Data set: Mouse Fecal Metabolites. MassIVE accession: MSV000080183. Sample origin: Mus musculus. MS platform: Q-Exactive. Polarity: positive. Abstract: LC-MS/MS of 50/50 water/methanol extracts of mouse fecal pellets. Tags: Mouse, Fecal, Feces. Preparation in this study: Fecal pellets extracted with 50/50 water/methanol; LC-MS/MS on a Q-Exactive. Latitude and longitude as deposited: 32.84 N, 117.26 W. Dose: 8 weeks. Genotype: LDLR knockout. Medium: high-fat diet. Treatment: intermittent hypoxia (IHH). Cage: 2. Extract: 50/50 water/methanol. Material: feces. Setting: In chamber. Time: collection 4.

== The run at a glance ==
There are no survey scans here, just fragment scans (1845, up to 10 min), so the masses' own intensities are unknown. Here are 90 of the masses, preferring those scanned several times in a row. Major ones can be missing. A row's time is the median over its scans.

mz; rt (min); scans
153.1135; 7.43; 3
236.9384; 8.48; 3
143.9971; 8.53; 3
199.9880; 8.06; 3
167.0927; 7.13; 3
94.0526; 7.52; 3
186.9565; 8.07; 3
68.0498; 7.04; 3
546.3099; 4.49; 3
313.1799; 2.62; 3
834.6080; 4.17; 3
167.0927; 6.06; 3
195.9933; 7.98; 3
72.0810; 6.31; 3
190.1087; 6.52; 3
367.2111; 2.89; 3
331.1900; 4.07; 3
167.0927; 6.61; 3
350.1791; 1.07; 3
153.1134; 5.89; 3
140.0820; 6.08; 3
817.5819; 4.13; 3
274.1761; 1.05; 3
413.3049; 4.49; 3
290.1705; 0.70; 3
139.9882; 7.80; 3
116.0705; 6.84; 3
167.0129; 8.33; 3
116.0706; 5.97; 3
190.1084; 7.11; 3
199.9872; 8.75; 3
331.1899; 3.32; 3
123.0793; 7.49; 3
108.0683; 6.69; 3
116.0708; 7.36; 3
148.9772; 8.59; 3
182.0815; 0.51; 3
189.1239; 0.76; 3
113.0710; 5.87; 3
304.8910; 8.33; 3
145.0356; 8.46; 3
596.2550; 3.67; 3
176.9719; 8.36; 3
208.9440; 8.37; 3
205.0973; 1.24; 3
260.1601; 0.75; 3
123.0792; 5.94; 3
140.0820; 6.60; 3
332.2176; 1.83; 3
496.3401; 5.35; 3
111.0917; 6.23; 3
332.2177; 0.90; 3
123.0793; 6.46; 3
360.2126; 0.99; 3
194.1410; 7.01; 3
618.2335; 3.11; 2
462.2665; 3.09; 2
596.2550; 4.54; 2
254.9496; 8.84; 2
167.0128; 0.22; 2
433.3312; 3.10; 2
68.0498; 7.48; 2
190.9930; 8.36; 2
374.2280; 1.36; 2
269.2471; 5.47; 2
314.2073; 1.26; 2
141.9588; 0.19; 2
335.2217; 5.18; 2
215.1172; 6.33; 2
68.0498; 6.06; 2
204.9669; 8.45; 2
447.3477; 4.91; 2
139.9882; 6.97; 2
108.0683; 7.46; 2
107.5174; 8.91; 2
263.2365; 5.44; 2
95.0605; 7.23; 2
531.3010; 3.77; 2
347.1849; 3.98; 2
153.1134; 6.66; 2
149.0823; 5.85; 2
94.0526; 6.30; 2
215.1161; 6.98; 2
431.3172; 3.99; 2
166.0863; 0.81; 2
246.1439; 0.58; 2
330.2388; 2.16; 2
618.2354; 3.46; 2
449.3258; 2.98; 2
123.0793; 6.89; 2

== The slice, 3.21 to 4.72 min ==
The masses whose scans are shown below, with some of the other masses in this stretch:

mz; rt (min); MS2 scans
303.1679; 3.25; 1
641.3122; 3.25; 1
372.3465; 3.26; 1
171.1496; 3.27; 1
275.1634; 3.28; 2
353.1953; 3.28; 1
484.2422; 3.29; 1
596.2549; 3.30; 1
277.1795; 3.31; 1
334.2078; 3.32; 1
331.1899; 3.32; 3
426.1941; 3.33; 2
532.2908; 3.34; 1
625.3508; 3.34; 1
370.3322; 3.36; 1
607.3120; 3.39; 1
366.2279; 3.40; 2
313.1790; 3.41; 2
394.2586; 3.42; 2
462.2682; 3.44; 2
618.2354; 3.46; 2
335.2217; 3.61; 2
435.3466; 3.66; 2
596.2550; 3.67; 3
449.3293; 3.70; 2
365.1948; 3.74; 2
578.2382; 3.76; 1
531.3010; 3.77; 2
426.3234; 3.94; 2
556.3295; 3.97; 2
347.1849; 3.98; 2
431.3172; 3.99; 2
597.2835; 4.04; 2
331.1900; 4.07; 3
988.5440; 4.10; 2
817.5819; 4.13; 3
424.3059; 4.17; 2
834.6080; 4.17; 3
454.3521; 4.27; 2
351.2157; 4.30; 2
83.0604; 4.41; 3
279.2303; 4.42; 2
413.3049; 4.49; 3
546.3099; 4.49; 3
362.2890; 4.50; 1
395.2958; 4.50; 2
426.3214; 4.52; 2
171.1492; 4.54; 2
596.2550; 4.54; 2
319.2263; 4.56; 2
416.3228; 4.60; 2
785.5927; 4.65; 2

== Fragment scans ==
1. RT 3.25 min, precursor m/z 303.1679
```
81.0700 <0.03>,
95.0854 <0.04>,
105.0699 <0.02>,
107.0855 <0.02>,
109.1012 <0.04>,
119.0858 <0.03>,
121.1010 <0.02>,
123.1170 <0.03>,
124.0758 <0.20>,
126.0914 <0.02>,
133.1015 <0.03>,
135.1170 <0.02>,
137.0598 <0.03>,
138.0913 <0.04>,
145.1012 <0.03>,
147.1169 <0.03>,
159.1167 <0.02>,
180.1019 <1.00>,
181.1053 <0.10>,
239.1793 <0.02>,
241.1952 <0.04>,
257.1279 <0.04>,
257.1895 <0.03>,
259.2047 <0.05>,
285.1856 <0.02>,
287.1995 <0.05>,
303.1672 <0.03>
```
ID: Best ion formula, uncertain: C17H23N2O3+. Estimated probability 0.53.
Annotated peaks: 303.1672 C17H23N2O3+ (precursor); 257.1279 C15H17N2O2+ loss of C2H6O; 180.1019 C10H14NO2+; 124.0758 C7H10NO+; 109.1012 C8H13+; 95.0854 C7H11+

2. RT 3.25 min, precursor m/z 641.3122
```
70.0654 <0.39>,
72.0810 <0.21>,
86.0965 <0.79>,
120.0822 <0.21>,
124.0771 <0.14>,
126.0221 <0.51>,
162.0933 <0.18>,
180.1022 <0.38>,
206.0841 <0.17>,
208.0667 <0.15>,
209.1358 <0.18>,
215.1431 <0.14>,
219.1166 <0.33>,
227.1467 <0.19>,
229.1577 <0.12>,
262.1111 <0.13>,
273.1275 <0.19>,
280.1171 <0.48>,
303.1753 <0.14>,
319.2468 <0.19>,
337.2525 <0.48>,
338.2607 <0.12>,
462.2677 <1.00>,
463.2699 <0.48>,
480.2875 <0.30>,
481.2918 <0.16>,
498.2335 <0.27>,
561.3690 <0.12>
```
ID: Low-mass fragments fit 86.0965 C5H12N+, 72.0810 C4H10N+, 70.0654 C4H8N+. Commonly read as 86.0965 (leucine or isoleucine immonium), 70.0654 (proline immonium), though other structures fit.

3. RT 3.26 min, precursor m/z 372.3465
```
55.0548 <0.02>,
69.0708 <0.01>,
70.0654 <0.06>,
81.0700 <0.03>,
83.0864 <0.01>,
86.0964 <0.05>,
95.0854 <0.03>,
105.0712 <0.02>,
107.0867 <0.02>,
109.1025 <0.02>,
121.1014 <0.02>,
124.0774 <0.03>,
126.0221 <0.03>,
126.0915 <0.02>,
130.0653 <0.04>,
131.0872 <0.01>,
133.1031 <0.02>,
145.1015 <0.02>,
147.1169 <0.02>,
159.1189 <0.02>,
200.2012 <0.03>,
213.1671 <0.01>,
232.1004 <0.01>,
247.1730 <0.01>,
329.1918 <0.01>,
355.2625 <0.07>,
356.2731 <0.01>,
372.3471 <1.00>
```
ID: Best ion formula, uncertain: C22H46NO3+. A better scan would help confirm this.

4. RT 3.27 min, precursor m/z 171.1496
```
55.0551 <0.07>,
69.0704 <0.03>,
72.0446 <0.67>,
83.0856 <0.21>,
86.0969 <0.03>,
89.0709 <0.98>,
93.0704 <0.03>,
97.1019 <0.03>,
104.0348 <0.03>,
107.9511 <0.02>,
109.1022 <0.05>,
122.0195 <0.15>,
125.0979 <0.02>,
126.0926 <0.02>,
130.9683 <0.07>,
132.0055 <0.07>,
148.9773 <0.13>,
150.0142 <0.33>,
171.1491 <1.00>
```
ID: [M+H]+ of C9H18N2O; best candidate, uncertain: 3-Cyclohexyl-1,1-dimethylurea, CN(C)C(=O)NC1CCCCC1. Estimated probability 0.62.
Structure candidates for C9H18N2O [M+H]+, most likely first: 0.62 3-Cyclohexyl-1,1-dimethylurea, CN(C)C(=O)NC1CCCCC1; 0.38 none of these
Annotated peaks: 171.1491 C9H19N2O+ (precursor); 109.1022 C8H13+ loss of CH6N2O; 89.0709 C3H9N2O+ loss of C6H10; 83.0856 C6H11+ loss of C3H8N2O; 72.0446 C3H6NO+ loss of C6H13N; 55.0551 C4H7+

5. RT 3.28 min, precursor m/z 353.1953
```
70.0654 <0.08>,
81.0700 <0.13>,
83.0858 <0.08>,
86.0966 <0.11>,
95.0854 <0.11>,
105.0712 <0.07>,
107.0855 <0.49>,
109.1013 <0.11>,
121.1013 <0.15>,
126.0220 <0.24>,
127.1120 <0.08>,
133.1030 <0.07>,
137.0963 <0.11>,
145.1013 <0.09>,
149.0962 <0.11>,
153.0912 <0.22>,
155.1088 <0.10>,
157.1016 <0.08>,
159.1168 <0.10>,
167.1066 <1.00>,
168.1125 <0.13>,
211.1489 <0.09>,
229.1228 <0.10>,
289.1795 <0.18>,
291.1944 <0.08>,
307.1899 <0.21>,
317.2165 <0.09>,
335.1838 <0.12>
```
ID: Mass differences fit H2O to 335.1838, CH2O2 to 307.1899, CH2O2 + H2O to 289.1795. Low-mass fragments fit 159.1168 C12H15+, 157.1016 C12H13+, 145.1013 C11H13+, 127.1120 C8H15O+, 121.1013 C9H13+, 109.1013 C8H13+, 107.0855 C8H11+, 95.0854 C7H11+, 86.0966 C5H12N+, 83.0858 C6H11+, 81.0700 C6H9+, 70.0654 C4H8N+.

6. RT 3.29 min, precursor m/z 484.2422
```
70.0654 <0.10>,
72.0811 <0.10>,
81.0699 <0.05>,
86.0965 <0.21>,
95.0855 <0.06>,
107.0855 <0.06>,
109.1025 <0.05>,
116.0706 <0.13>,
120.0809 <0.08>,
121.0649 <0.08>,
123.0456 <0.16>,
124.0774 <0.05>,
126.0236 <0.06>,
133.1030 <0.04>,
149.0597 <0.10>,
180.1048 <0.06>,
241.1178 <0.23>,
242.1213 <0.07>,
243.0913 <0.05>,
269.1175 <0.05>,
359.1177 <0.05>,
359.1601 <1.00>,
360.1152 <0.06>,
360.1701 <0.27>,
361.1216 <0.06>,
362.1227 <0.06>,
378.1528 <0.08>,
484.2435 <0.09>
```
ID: Low-mass fragments fit 120.0809 C8H10N+, 116.0706 C5H10NO2+, 107.0855 C8H11+, 95.0855 C7H11+, 86.0965 C5H12N+, 81.0699 C6H9+, 72.0811 C4H10N+, 70.0654 C4H8N+. Commonly read as 86.0965 (leucine or isoleucine immonium), though other structures fit.

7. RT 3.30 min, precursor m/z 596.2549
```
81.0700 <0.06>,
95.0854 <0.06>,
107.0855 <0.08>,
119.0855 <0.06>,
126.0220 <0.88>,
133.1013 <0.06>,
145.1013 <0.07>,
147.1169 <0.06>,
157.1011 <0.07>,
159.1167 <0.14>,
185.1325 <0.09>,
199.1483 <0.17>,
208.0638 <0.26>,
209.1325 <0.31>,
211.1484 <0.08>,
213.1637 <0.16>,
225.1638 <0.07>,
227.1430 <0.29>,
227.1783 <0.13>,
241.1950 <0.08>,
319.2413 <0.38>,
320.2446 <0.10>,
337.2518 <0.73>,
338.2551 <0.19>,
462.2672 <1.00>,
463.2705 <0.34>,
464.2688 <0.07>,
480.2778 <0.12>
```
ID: [M+H]+ of C26H45NO10S2; a weak lead is 3-Sulfocholyltaurine, CC(CCC(=O)NCCS(=O)(=O)O)C1CCC2C3C(O)CC4CC(OS(=O)(=O)O)CCC4(C)C3CC(O)C12C or something close to it. Estimated probability 0.52. Likely class: Steroids and steroid derivatives.
Structure candidates for C26H45NO10S2 [M+H]+, most likely first: 0.40 3-Sulfocholyltaurine, CC(CCC(=O)NCCS(=O)(=O)O)C1CCC2C3C(O)CC4CC(OS(=O)(=O)O)CCC4(C)C3CC(O)C12C; 0.13 CC(CCC(=O)NCCS(=O)(=O)O)C1CCC2C3C(OS(=O)(=O)O)CC4CC(O)CCC4(C)C3CC(O)C12C; 0.06 CC(CCC(=O)NCCS(=O)(=O)O)C1CCC2C3C(OS(=O)(=O)O)C(O)C4CC(O)CCC4(C)C3CCC12C; 0.41 none of these
Annotated peaks: 480.2778 C22H42NO10+; 337.2518 C24H33O+; 319.2413 C24H31+; 241.1950 C18H25+; 227.1783 C17H23+; 227.1430 C16H19O+; 225.1638 C17H21+; 213.1637 C16H21+; 211.1484 C16H19+; 209.1325 C16H17+; 208.0638 C7H14NO4S+; 199.1483 C15H19+; 185.1325 C14H17+; 159.1167 C12H15+; 157.1011 C12H13+; 147.1169 C11H15+; 145.1013 C11H13+; 133.1013 C10H13+; 126.0220 C2H8NO3S+; 119.0855 C9H11+; 107.0855 C8H11+; 95.0854 C7H11+; 81.0700 C6H9+

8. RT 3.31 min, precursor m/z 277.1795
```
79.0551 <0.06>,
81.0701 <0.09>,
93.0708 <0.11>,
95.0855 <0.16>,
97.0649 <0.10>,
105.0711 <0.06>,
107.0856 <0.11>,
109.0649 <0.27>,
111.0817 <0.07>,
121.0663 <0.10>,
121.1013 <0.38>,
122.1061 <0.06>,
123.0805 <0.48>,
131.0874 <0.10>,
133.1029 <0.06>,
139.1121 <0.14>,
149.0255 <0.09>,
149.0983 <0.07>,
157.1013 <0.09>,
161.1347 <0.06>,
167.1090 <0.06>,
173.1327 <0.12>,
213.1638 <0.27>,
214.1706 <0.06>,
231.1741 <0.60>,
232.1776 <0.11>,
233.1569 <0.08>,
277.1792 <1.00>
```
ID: [M+H]+ of C17H24O3; best candidate, uncertain: 13-Keto-8(14)-Podocarpen-18-oic acid, CC1(C(=O)O)CCCC2(C)C3CCC(=O)C=C3CCC12. Estimated probability 0.59.
Structure candidates for C17H24O3 [M+H]+, most likely first: 0.59 13-Keto-8(14)-Podocarpen-18-oic acid, CC1(C(=O)O)CCCC2(C)C3CCC(=O)C=C3CCC12; 0.41 none of these
Annotated peaks: 277.1792 C17H25O3+ (precursor); 231.1741 C16H23O+ loss of CH2O2; 214.1706 C16H22+•; 213.1638 C16H21+ loss of CH2O2 + H2O; 173.1327 C13H17+; 157.1013 C12H13+; 139.1121 C9H15O+; 123.0805 C8H11O+; 121.1013 C9H13+; 109.0649 C7H9O+; 107.0856 C8H11+; 97.0649 C6H9O+; 95.0855 C7H11+; 93.0708 C7H9+; 81.0701 C6H9+; 79.0551 C6H7+

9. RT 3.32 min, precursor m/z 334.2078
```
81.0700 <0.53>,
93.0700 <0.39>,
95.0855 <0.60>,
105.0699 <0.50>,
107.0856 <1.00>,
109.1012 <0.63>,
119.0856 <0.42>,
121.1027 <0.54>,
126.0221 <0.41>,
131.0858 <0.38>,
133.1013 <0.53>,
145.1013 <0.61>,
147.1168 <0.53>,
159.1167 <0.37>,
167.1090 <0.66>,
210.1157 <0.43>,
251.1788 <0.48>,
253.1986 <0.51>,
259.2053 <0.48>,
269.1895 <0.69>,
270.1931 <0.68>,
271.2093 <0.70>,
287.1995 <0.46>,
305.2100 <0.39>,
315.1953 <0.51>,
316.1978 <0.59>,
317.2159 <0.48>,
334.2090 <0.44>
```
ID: Best ion formula, uncertain: C20H29O4+. The selected precursor is its M+1 isotope peak. Estimated probability 0.81.

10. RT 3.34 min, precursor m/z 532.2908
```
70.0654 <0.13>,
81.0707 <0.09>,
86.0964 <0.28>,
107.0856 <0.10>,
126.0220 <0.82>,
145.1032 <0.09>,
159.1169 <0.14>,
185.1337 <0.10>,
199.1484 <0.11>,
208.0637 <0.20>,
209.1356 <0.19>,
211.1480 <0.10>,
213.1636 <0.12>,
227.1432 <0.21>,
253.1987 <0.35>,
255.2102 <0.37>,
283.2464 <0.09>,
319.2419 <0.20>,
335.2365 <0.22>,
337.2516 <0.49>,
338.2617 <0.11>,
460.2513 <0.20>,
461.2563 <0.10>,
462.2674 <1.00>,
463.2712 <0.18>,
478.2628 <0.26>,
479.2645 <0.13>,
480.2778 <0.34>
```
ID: Ion C26H46NO8S+, likely [M+H]+ of C26H45NO8S; structure open. Estimated probability 0.94. Likely class: Steroids and steroid derivatives.
Annotated peaks: 478.2628 C26H40NO5S+ loss of 3 H2O; 461.2563 C23H41O7S+ loss of C3H5NO; 460.2513 C26H38NO4S+; 338.2617 C24H34O+•; 337.2516 C24H33O+; 335.2365 C24H31O+; 319.2419 C24H31+; 283.2464 C18H35S+; 255.2102 C19H27+; 253.1987 C16H29S+; 227.1432 C16H19O+; 213.1636 C16H21+; 211.1480 C16H19+; 209.1356 C13H21S+; 208.0637 C7H14NO4S+; 199.1484 C15H19+; 185.1337 C14H17+; 159.1169 C12H15+; 126.0220 C2H8NO3S+; 107.0856 C8H11+; 86.0964 C5H12N+; 81.0707 C6H9+; 70.0654 C4H8N+

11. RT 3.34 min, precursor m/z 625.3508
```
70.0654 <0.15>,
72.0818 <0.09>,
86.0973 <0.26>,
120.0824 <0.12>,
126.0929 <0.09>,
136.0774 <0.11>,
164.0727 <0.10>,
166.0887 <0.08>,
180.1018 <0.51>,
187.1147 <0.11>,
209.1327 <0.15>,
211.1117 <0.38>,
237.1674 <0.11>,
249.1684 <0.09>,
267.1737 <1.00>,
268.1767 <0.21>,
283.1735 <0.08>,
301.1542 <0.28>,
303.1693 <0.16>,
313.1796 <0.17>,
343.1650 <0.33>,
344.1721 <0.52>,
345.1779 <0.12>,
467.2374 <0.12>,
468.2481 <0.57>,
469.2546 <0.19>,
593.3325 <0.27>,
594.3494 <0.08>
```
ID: Low-mass fragments fit 86.0973 C5H12N+, 72.0818 C4H10N+, 70.0654 C4H8N+. Commonly read as 86.0973 (leucine or isoleucine immonium), though other structures fit.

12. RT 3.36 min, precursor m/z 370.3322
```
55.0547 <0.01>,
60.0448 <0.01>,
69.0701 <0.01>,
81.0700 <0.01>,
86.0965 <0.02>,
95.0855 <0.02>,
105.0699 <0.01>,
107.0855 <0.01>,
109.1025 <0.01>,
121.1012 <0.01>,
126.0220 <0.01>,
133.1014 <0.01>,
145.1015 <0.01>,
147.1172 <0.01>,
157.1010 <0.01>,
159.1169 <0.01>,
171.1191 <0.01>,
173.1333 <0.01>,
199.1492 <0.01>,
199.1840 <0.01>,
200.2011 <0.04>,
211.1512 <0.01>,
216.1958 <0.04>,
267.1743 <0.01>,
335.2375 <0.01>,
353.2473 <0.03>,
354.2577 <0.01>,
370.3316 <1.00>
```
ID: Best ion formula, uncertain: C22H44NO3+. Estimated probability 0.59.
Annotated peaks: 370.3316 C22H44NO3+ (precursor); 216.1958 C12H26NO2+; 200.2011 C12H26NO+; 199.1492 C15H19+; 173.1333 C13H17+; 159.1169 C12H15+; 157.1010 C12H13+; 147.1172 C11H15+; 145.1015 C11H13+; 133.1014 C10H13+; 121.1012 C9H13+; 107.0855 C8H11+; 105.0699 C8H9+; 95.0855 C7H11+; 86.0965 C5H12N+; 81.0700 C6H9+; 69.0701 C5H9+; 60.0448 C2H6NO+; 55.0547 C4H7+

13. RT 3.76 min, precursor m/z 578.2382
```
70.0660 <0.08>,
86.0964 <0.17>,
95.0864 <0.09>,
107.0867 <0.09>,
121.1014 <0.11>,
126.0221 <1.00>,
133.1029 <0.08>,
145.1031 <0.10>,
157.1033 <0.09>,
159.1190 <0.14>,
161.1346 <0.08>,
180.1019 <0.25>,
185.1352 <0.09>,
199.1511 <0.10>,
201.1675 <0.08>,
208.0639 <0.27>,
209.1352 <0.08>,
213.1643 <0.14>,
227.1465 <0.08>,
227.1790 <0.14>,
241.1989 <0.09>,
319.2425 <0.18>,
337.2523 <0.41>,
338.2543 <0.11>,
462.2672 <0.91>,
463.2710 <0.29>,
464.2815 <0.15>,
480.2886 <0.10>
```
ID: Low-mass fragments fit 121.1014 C9H13+, 95.0864 C7H11+, 86.0964 C5H12N+, 70.0660 C4H8N+. Commonly read as 86.0964 (leucine or isoleucine immonium), though other structures fit.

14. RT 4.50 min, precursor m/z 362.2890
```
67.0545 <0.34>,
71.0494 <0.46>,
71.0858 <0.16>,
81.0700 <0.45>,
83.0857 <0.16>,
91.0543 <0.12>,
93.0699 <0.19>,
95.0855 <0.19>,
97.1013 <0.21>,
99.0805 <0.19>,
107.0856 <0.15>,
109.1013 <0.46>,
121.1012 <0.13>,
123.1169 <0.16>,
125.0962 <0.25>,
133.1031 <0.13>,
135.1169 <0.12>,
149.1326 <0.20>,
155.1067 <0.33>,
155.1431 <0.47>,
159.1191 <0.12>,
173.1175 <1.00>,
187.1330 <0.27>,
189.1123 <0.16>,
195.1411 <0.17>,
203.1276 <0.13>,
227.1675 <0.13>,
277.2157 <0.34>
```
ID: Tentatively the lipid FA 19:1;O3 (C19H36O5, [M+NH4]+). Estimated probability 0.64.
Annotated peaks: 277.2157 C18H29O2+; 203.1276 C10H19O4+; 189.1123 C9H17O4+; 187.1330 C10H19O3+; 173.1175 C9H17O3+; 155.1431 C10H19O+; 155.1067 C9H15O2+; 149.1326 C11H17+; 135.1169 C10H15+; 125.0962 C8H13O+; 123.1169 C9H15+; 121.1012 C9H13+; 109.1013 C8H13+; 107.0856 C8H11+; 99.0805 C6H11O+; 97.1013 C7H13+; 95.0855 C7H11+; 93.0699 C7H9+; 91.0543 C7H7+; 83.0857 C6H11+; 81.0700 C6H9+; 71.0858 C5H11+; 71.0494 C4H7O+; 67.0545 C5H7+

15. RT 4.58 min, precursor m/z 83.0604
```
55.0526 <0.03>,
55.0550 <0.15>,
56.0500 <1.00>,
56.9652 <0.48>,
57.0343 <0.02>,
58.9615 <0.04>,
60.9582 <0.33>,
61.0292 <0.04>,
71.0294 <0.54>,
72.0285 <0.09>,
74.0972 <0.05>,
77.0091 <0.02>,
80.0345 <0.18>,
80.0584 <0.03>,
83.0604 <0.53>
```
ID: Composition C4H7N2+; not identified further. A better scan would help confirm this.

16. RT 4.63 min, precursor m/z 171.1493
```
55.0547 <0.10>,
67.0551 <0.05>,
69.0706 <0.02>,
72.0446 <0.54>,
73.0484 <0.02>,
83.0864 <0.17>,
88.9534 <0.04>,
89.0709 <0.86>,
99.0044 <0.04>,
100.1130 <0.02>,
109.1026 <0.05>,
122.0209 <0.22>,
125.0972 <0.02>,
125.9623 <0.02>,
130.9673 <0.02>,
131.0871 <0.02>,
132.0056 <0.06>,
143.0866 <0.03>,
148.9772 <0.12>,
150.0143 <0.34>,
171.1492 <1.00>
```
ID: [M+H]+ of C9H18N2O; best candidate, uncertain: 3-Cyclohexyl-1,1-dimethylurea, CN(C)C(=O)NC1CCCCC1. Estimated probability 0.62.
Structure candidates for C9H18N2O [M+H]+, most likely first: 0.62 3-Cyclohexyl-1,1-dimethylurea, CN(C)C(=O)NC1CCCCC1; 0.38 none of these
Annotated peaks: 171.1492 C9H19N2O+ (precursor); 89.0709 C3H9N2O+ loss of C6H10; 83.0864 C6H11+ loss of C3H8N2O; 72.0446 C3H6NO+ loss of C6H13N; 67.0551 C5H7+; 55.0547 C4H7+

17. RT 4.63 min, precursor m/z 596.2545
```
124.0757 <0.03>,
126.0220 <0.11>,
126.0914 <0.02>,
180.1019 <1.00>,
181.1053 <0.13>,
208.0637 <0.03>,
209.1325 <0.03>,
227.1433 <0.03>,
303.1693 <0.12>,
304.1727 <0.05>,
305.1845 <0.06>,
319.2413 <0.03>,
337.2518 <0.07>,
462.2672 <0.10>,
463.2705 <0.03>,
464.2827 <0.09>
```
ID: Best ion formula, uncertain: C26H46NO10S2+. Estimated probability 0.53.
Annotated peaks: 462.2672 C22H40NO9+; 337.2518 C24H33O+; 180.1019 C10H14NO2+; 126.0220 C2H8NO3S+

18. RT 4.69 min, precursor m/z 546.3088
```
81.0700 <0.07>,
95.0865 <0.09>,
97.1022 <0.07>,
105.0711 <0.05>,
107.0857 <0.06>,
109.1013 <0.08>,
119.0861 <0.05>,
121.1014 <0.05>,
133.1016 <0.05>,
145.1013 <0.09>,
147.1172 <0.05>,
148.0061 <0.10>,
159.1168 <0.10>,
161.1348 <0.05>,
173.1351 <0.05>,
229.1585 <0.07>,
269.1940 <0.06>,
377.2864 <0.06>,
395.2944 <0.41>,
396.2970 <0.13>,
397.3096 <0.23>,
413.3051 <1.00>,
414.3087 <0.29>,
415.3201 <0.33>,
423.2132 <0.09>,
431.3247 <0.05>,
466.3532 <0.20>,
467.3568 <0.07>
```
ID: Best ion formula, uncertain: C27H48NO8S+. A better scan would help confirm this.

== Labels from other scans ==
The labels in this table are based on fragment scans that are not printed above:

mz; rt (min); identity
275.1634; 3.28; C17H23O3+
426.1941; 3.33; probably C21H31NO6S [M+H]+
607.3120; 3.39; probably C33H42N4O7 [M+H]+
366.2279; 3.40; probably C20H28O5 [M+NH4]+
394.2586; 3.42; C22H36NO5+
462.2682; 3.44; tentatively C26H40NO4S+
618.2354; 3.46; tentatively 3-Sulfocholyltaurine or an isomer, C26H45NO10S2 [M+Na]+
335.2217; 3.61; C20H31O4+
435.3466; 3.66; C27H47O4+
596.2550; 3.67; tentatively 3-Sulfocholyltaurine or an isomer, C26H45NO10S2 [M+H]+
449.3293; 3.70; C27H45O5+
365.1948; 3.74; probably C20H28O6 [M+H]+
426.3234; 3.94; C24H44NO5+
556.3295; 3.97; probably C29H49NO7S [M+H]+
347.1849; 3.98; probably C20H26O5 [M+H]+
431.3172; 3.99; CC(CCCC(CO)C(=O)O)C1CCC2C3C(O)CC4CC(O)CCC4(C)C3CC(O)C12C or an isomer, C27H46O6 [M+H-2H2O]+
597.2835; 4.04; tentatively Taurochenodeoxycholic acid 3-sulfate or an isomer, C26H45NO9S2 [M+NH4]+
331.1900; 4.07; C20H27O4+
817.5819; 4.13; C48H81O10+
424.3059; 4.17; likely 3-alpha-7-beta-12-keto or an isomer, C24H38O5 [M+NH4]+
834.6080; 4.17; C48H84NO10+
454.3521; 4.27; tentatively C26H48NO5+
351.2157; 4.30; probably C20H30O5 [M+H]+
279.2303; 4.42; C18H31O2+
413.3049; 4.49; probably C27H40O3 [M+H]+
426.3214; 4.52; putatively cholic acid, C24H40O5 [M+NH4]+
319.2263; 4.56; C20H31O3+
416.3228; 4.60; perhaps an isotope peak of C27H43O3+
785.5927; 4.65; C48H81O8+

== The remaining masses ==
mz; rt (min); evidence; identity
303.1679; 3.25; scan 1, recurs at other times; tentatively C17H23N2O3+ (perhaps background, or a peak's tail)
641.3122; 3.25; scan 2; unlabelled
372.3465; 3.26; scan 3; tentatively C22H46NO3+
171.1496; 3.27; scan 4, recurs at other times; tentatively 3-Cyclohexyl-1,1-dimethylurea, C9H18N2O [M+H]+ (perhaps background, or a peak's tail)
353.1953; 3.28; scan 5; unlabelled
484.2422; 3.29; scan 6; unlabelled
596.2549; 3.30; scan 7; tentatively 3-Sulfocholyltaurine or an isomer, C26H45NO10S2 [M+H]+
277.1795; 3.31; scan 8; tentatively 13-Keto-8(14)-Podocarpen-18-oic acid, C17H24O3 [M+H]+
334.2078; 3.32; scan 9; perhaps an isotope peak of C20H29O4+
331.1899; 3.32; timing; probably [M+H-H2O]+ of the molecule that gives 366.2279 (C20H28O5)
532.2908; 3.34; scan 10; probably C26H45NO8S [M+H]+
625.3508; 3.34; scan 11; unlabelled
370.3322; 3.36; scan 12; tentatively C22H44NO3+
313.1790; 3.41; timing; probably [M+H-2H2O]+ of the molecule that gives 366.2279 (C20H28O5)
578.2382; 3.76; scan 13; unlabelled
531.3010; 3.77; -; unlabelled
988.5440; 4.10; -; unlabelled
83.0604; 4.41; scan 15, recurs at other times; probably C4H7N2+ (perhaps background, or a peak's tail)
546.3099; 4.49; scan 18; tentatively C27H48NO8S+
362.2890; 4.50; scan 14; tentatively FA 19:1;O3, C19H36O5 [M+NH4]+
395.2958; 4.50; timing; probably [M+H-H2O]+ of the molecule that gives 413.3049 (C27H40O3)
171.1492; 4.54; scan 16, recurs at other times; tentatively 3-Cyclohexyl-1,1-dimethylurea, C9H18N2O [M+H]+ (perhaps background, or a peak's tail)
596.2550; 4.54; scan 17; tentatively C26H46NO10S2+

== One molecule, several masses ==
- At 3.40 min, 3 masses probably come from one molecule, C20H28O5: 366.2279 [M+NH4]+, 331.1899 [M+H-H2O]+ and 313.1790 [M+H-2H2O]+.
- At 4.49 min, 2 masses probably come from one molecule, C27H40O3: 413.3049 [M+H]+ and 395.2958 [M+H-H2O]+.